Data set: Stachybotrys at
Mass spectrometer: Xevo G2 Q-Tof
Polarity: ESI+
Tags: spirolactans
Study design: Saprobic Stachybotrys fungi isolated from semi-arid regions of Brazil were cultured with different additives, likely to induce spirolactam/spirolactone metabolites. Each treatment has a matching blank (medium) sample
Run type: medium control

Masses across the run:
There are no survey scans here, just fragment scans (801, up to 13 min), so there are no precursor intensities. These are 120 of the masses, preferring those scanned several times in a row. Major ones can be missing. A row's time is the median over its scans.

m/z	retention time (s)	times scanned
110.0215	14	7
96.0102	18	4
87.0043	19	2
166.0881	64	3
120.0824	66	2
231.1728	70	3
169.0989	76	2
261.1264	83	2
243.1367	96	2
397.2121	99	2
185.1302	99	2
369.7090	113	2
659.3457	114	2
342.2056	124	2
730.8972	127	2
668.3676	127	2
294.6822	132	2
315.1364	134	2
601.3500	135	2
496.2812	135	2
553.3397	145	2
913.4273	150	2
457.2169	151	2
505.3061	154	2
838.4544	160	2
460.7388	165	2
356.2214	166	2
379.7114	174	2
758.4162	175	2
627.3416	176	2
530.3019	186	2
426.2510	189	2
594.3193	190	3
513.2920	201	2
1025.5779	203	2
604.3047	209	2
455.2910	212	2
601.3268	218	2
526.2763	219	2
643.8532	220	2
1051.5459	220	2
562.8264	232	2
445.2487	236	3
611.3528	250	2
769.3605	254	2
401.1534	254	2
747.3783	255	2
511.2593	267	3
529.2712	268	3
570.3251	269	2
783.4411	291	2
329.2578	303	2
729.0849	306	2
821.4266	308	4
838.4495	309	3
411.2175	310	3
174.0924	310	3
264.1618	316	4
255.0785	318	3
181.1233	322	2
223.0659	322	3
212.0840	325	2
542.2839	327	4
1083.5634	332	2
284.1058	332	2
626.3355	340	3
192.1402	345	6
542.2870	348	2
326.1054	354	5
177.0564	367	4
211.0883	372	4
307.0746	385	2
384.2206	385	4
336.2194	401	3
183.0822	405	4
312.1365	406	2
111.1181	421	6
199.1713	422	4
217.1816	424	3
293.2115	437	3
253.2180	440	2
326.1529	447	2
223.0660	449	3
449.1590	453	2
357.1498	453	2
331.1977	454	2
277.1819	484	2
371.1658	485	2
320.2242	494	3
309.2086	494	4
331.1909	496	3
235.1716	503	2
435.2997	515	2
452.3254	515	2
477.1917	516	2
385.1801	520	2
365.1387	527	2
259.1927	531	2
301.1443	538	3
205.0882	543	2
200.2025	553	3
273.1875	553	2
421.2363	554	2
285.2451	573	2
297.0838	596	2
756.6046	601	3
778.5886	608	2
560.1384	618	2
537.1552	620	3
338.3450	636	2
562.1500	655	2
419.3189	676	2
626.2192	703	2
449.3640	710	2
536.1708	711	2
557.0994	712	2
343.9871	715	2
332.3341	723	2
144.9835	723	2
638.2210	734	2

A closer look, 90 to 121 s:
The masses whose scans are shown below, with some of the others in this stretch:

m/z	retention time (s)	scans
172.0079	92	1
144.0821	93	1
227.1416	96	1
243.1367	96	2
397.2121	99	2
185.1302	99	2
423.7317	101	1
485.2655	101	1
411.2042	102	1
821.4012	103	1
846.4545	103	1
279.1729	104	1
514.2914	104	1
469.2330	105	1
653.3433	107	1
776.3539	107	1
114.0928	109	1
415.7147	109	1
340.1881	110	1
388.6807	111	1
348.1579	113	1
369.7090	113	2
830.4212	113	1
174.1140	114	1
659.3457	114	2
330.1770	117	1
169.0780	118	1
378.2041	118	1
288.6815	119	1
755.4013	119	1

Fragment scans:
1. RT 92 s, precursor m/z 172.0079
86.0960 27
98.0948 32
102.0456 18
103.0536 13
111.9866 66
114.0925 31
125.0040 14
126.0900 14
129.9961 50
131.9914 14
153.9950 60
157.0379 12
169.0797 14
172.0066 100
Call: Ion C6H6NO3S+, likely [M+H]+ of C6H5NO3S; structure open.

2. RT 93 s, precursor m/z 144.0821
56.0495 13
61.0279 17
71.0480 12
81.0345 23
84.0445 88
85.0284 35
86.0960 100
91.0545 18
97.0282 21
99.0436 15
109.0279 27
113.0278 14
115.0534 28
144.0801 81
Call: Tentative composition C10H10N+. Some main peaks are unassigned, so the spectrum may be mixed.

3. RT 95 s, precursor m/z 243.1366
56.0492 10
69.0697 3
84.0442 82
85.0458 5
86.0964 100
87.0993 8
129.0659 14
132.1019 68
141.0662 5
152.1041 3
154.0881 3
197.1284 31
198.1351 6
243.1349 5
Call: Level 3: related to the [M+H]+ ion of Pyroglutamylvaline, CC(C)C(NC(=O)C1CCC(=O)N1)C(=O)O, with +CH2 (+14.0157 Da). That gives C11H18N2O4 ([M+H]+). Most simply one more CH2 (methylated form or homolog), position undetermined. The formula is firmer than the structure.
Annotated peaks: 243.1349: C11H19N2O4+ precursor; 197.1284: C10H17N2O2+ (loss of CH2O2); 132.1019: C6H14NO2+ (loss of C5H5NO2); 129.0659: C5H9N2O2+ (loss of C6H10O2); 86.0964: C5H12N+ (loss of C6H7NO4); 84.0442: C4H6NO+ (loss of C7H13NO3); 69.0697: C5H9+ (loss of C6H10N2O4); 56.0492: C3H6N+ (loss of C8H13NO4)

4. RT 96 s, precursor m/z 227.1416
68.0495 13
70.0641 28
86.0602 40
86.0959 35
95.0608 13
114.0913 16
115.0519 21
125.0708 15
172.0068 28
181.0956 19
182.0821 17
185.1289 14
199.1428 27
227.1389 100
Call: Tentative composition C11H19N2O3+.

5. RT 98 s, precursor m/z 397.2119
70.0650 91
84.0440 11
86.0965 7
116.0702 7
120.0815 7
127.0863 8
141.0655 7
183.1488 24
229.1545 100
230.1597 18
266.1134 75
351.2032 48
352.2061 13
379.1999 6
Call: Ion C18H29N4O6+, likely [M+H]+ of C18H28N4O6; structure open.
Structure candidates for C18H28N4O6 [M+H]+, most likely first: CCC(C)C(NC(=O)C1CCCN1C(=O)CNC(=O)C1CCC(=O)N1)C(=O)O (in silico) 0.11; CC(C)CC(NC(=O)C1CCCN1C(=O)CNC(=O)C1CCC(=O)N1)C(=O)O (in silico) 0.03; something else 0.86
Annotated peaks: 379.1999: C18H27N4O5+ (loss of H2O); 351.2032: C17H27N4O4+ (loss of CH2O2); 266.1134: C12H16N3O4+ (loss of C6H13NO2); 229.1545: C11H21N2O3+ (loss of C7H8N2O3); 183.1488: C10H19N2O+; 141.0655: C6H9N2O2+; 127.0863: C6H11N2O+; 120.0815: C8H10N+; 116.0702: C5H10NO2+; 86.0965: C5H12N+; 84.0440: C4H6NO+; 70.0650: C4H8N+

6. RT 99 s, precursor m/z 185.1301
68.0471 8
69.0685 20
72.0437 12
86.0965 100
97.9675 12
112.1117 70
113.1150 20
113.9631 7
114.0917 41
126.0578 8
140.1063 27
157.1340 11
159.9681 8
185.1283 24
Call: Ion C9H17N2O2+, likely [M+H]+ of C9H16N2O2; structure open.
Structure candidates for C9H16N2O2 [M+H]+, most likely first: 3-[(2S)-Butan-2-yl]-6-methylpiperazine-2,5-dione, CCC(C)C1NC(=O)C(C)NC1=O 0.32; 3-methyl-6-(2-methylpropyl)piperazine-2,5-dione, CC(C)CC1NC(=O)C(C)NC1=O 0.07; something else 0.61
Annotated peaks: 185.1283: C9H17N2O2+ precursor; 157.1340: C8H17N2O+ (loss of CO); 140.1063: C8H14NO+ (loss of CH3NO); 114.0917: C6H12NO+ (loss of C3H5NO); 112.1117: C7H14N+ (loss of C2H3NO2); 86.0965: C5H12N+ (loss of C4H5NO2); 72.0437: C3H6NO+ (loss of C6H11NO)

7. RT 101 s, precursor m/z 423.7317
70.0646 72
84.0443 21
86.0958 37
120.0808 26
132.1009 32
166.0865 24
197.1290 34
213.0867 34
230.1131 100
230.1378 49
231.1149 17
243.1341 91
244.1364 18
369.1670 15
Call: Fragments with one fitting formula: 120.0808 C8H10N+, 86.0958 C5H12N+, 84.0443 C4H6NO+, 70.0646 C4H8N+. Often a marker: 120.0808 (phenylalanine immonium), 86.0958 (leucine or isoleucine immonium), 84.0443 (glutamate or glutamine fragment); isomers are possible. No formula scored well. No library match.

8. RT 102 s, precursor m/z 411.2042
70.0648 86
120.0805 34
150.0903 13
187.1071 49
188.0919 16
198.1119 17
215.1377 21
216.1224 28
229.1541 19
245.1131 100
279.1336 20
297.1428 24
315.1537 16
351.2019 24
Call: Fragments with one fitting formula: 120.0805 C8H10N+, 70.0648 C4H8N+. Often a marker: 120.0805 (phenylalanine immonium), 70.0648 (proline immonium); isomers are possible. No formula scored well. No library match.

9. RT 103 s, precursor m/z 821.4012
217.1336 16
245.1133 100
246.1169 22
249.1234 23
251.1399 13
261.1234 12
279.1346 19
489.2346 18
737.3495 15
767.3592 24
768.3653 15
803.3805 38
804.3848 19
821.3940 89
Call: Neutral losses: H2O to 803.3805, 3 H2O to 767.3592. No formula scored well. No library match.

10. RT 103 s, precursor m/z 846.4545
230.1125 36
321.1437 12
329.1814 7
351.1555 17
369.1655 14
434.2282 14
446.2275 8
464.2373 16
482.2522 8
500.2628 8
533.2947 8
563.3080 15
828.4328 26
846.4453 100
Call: Neutral losses: H2O to 828.4328. No formula scored well. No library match.

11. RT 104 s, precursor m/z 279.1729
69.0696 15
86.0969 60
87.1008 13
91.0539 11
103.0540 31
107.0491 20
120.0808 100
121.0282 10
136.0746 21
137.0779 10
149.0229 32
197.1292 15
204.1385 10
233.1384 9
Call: [M+H]+ of C15H22N2O3; probably H-Leu-Phe-OH, CC(C)CC(N)C(=O)NC(Cc1ccccc1)C(=O)O or a near isomer.
Structure candidates for C15H22N2O3 [M+H]+, most likely first: H-Leu-Phe-OH, CC(C)CC(N)C(=O)NC(Cc1ccccc1)C(=O)O 0.22; H-Ile-Phe, CCC(C)C(N)C(=O)NC(Cc1ccccc1)C(=O)O 0.17; 2-(2-aminohexanoylamino)-3-phenylpropanoic acid, CCCCC(N)C(=O)NC(Cc1ccccc1)C(=O)O 0.03; something else 0.58
Annotated peaks: 204.1385: C13H18NO+ (loss of C2H5NO2); 197.1292: C10H17N2O2+ (loss of C5H6O); 149.0229: C8H5O3+ (loss of C7H18N2); 136.0746: C8H10NO+ (loss of C7H13NO2); 121.0282: C7H5O2+ (loss of C8H18N2O); 120.0808: C8H10N+ (loss of C7H13NO3); 107.0491: C7H7O+ (loss of C8H16N2O2); 103.0540: C8H7+ (loss of C7H16N2O3); 91.0539: C7H7+ (loss of C8H16N2O3); 86.0969: C5H12N+ (loss of C10H11NO3); 69.0696: C5H9+

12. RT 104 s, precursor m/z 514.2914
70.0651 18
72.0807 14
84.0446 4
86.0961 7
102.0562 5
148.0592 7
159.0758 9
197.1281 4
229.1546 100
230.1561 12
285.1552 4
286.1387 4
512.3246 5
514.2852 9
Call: Ion C23H40N5O8+, likely [M+H]+ of C23H39N5O8; structure open.
Annotated peaks: 514.2852: C23H40N5O8+ precursor; 229.1546: C11H21N2O3+; 159.0758: C6H11N2O3+; 86.0961: C5H12N+; 84.0446: C4H6NO+; 72.0807: C4H10N+; 70.0651: C4H8N+

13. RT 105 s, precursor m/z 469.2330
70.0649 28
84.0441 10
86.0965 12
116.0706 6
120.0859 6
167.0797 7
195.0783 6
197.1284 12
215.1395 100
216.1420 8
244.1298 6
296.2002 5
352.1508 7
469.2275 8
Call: Fragments with one fitting formula: 116.0706 C5H10NO2+, 86.0965 C5H12N+, 84.0441 C4H6NO+, 70.0649 C4H8N+. Often a marker: 70.0649 (proline immonium); isomers are possible. No formula scored well. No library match.

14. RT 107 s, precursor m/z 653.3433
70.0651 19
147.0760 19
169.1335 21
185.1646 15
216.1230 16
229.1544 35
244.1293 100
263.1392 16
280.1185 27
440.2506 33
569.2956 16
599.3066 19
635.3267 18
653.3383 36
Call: Neutral losses: H2O to 635.3267, 3 H2O to 599.3066. Fragments with one fitting formula: 147.0760 C5H11N2O3+, 70.0651 C4H8N+. Often a marker: 70.0651 (proline immonium); isomers are possible. No formula scored well. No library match.

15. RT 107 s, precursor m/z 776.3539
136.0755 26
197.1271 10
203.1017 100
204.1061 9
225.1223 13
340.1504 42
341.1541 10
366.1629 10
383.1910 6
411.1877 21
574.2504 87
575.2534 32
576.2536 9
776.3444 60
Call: Ion C35H50N7O13+, likely [M+H]+ of C35H49N7O13; structure open.
Structure candidates for C35H49N7O13 [M+H]+, most likely first: CC(C)CC(NC(=O)C1CCC(=O)N1)C(=O)NC(CC(=O)O)C(=O)NC(C)C(=O)NC(Cc1ccc(O)cc1)C(=O)N1CCCC1C(=O)NC(CO)C(=O)O (in silico) 0.15; something else 0.85
Annotated peaks: 776.3444: C35H50N7O13+ precursor; 225.1223: C11H17N2O3+; 203.1017: C8H15N2O4+; 136.0755: C8H10NO+

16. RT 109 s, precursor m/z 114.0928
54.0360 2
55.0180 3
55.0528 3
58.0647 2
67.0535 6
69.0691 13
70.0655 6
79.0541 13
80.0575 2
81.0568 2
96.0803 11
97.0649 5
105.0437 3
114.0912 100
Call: Composition C6H12NO+; not identified further.
Annotated peaks: 114.0912: C6H12NO+ precursor; 97.0649: C6H9O+ (loss of NH3); 96.0803: C6H10N+ (loss of H2O); 79.0541: C6H7+ (loss of H2O + NH3); 70.0655: C4H8N+ (loss of C2H4O); 69.0691: C5H9+ (loss of CH3NO); 67.0535: C5H7+ (loss of CH5NO); 58.0647: C3H8N+ (loss of C3H4O); 55.0180: C3H3O+ (loss of C3H9N)

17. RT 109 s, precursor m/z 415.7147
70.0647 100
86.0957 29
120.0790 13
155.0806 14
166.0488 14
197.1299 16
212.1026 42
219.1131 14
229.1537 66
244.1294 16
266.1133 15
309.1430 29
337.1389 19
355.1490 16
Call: Fragments with one fitting formula: 86.0957 C5H12N+, 70.0647 C4H8N+. Often a marker: 86.0957 (leucine or isoleucine immonium), 70.0647 (proline immonium); isomers are possible. No formula scored well. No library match.

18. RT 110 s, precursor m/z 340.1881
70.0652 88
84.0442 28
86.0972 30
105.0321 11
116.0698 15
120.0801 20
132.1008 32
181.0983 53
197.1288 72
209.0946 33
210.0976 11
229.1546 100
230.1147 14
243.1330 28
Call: Fragments with one fitting formula: 120.0801 C8H10N+, 116.0698 C5H10NO2+, 86.0972 C5H12N+, 84.0442 C4H6NO+, 70.0652 C4H8N+. Often a marker: 120.0801 (phenylalanine immonium), 86.0972 (leucine or isoleucine immonium), 84.0442 (glutamate or glutamine fragment); isomers are possible. No formula scored well. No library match. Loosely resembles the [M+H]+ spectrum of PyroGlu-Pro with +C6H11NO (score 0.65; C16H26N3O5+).

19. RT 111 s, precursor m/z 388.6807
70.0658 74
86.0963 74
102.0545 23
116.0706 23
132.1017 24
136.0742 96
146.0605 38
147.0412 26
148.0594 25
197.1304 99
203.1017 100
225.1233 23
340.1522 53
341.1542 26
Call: Fragments with one fitting formula: 116.0706 C5H10NO2+, 102.0545 C4H8NO2+, 86.0963 C5H12N+, 70.0658 C4H8N+. Often a marker: 86.0963 (leucine or isoleucine immonium), 70.0658 (proline immonium); isomers are possible. No formula scored well. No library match.

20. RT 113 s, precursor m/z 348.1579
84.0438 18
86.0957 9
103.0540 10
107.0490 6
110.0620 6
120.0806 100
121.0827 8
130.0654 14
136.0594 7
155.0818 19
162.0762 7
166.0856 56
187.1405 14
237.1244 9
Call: Tentative composition C17H22N3O5+.
Annotated peaks: 237.1244: C12H17N2O3+ (loss of C5H5NO2); 166.0856: C9H12NO2+ (loss of C8H10N2O3); 162.0762: C6H12NO4+ (loss of C11H10N2O); 155.0818: C7H11N2O2+ (loss of C10H11NO3); 136.0594: C4H10NO4+; 130.0654: C9H8N+; 120.0806: C8H10N+; 107.0490: C7H7O+; 103.0540: C8H7+; 86.0957: C5H12N+; 84.0438: C4H6NO+

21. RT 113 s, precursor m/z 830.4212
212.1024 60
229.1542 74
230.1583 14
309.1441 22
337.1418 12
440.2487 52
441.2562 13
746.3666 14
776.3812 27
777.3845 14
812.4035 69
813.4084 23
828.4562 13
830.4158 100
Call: Neutral losses: H2O to 812.4035, 3 H2O to 776.3812. No formula scored well. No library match.

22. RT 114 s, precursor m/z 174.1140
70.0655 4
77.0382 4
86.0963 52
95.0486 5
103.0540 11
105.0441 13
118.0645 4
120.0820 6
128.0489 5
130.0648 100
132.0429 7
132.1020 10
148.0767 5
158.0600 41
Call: Ion C8H16NO3+, likely [M+H]+ of C8H15NO3; structure open. Some main peaks are unassigned, so the spectrum may be mixed.

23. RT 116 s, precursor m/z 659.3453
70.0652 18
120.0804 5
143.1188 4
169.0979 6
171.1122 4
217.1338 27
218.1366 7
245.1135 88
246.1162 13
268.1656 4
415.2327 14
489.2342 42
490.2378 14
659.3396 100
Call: [M+H]+ of C32H46N6O9; probably CC(NC(=O)C(N)C(C)C)C(=O)N1CCCC1C(=O)NC(Cc1ccccc1)C(=O)N1CCCC1C(=O)NC(CCC(=O)O)C(=O)O or a near isomer.
Annotated peaks: 659.3396: C32H47N6O9+ precursor; 489.2342: C24H33N4O7+ (loss of C8H14N2O2); 268.1656: C13H22N3O3+; 217.1338: C13H17N2O+; 171.1122: C8H15N2O2+; 169.0979: C8H13N2O2+; 143.1188: C7H15N2O+; 120.0804: C8H10N+; 70.0652: C4H8N+

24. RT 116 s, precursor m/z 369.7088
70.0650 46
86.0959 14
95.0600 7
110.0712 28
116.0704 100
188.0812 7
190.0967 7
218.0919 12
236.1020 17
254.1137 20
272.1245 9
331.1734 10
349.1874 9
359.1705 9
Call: Fragments with one fitting formula: 116.0704 C5H10NO2+, 95.0600 C5H7N2+, 86.0959 C5H12N+, 70.0650 C4H8N+. Often a marker: 70.0650 (proline immonium); isomers are possible. No formula scored well. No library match.

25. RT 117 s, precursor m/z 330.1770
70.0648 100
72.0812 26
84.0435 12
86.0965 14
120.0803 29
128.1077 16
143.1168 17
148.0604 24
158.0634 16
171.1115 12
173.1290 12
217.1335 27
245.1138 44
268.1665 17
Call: Fragments with one fitting formula: 128.1077 C7H14NO+, 120.0803 C8H10N+, 86.0965 C5H12N+, 72.0812 C4H10N+, 70.0648 C4H8N+. Often a marker: 120.0803 (phenylalanine immonium), 70.0648 (proline immonium); isomers are possible. No formula scored well. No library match.

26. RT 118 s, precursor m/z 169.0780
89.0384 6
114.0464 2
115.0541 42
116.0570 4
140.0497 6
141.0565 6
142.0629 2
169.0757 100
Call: [M+H]+ of C11H8N2; best candidate, uncertain: Norharman, c1ccc2c(c1)[nH]c1cnccc12. Likely class: Indoles and derivatives.
Structure candidates for C11H8N2 [M+H]+, most likely first: Norharman, c1ccc2c(c1)[nH]c1cnccc12 0.59; 5-Carboline, c1ccc2c(c1)[nH]c1ccncc12 0.05; something else 0.36
Annotated peaks: 169.0757: C11H9N2+ precursor; 141.0565: C10H7N+•; 140.0497: C10H6N+ (loss of CH3N); 115.0541: C9H7+ (loss of C2H2N2); 89.0384: C7H5+ (loss of C4H4N2)

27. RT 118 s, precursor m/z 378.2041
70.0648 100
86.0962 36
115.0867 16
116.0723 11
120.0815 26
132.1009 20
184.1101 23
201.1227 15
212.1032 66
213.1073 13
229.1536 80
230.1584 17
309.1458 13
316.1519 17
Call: Fragments with one fitting formula: 120.0815 C8H10N+, 115.0867 C5H11N2O+, 86.0962 C5H12N+, 70.0648 C4H8N+. Often a marker: 120.0815 (phenylalanine immonium), 86.0962 (leucine or isoleucine immonium), 70.0648 (proline immonium); isomers are possible. No formula scored well. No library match.

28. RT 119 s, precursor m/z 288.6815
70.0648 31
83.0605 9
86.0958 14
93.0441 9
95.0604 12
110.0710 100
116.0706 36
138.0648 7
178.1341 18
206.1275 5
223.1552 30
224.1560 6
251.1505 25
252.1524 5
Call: Fragments with one fitting formula: 86.0958 C5H12N+, 83.0605 C4H7N2+, 70.0648 C4H8N+. Often a marker: 70.0648 (proline immonium); isomers are possible. No formula scored well. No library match.

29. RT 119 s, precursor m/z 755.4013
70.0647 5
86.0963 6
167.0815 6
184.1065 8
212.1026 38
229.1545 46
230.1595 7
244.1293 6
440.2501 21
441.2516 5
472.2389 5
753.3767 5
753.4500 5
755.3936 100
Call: Ion C33H55N8O12+, likely [M+H]+ of C33H54N8O12; structure open.
Annotated peaks: 755.3936: C33H55N8O12+ precursor; 229.1545: C11H21N2O3+; 212.1026: C9H14N3O3+; 184.1065: C6H12N6O+•; 167.0815: C8H11N2O2+; 86.0963: C5H12N+; 70.0647: C4H8N+

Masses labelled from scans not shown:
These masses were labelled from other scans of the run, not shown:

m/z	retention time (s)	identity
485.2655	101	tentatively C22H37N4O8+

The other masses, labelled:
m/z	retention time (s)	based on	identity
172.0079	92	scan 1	probably C6H5NO3S [M+H]+
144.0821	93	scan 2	tentatively C10H10N+ (the spectrum may be mixed)
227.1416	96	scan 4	tentatively C11H19N2O3+
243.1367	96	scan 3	probably C11H18N2O4 [M+H]+
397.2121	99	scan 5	probably C18H28N4O6 [M+H]+
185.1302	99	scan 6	probably C9H16N2O2 [M+H]+
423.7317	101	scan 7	unlabelled
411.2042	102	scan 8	unlabelled
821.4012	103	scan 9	unlabelled
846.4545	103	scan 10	unlabelled
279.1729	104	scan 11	likely H-Leu-Phe-OH or an isomer, C15H22N2O3 [M+H]+
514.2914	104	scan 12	probably C23H39N5O8 [M+H]+
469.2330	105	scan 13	unlabelled
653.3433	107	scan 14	unlabelled
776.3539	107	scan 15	probably C35H49N7O13 [M+H]+
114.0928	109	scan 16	C6H12NO+
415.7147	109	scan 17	unlabelled
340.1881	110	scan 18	unlabelled
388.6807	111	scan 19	unlabelled
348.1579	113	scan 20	tentatively C17H22N3O5+
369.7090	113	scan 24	unlabelled
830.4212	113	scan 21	unlabelled
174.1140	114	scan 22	probably C8H15NO3 [M+H]+ (the spectrum may be mixed)
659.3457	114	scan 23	likely CC(NC(=O)C(N)C(C)C)C(=O)N1CCCC1C(=O)NC(Cc1ccccc1)C(=O)N1CCCC1C(=O)NC(CCC(=O)O)C(=O)O or an isomer, C32H46N6O9 [M+H]+
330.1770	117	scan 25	unlabelled
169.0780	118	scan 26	tentatively Norharman, C11H8N2 [M+H]+
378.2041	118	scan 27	unlabelled
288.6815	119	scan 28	unlabelled
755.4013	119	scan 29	probably C33H54N8O12 [M+H]+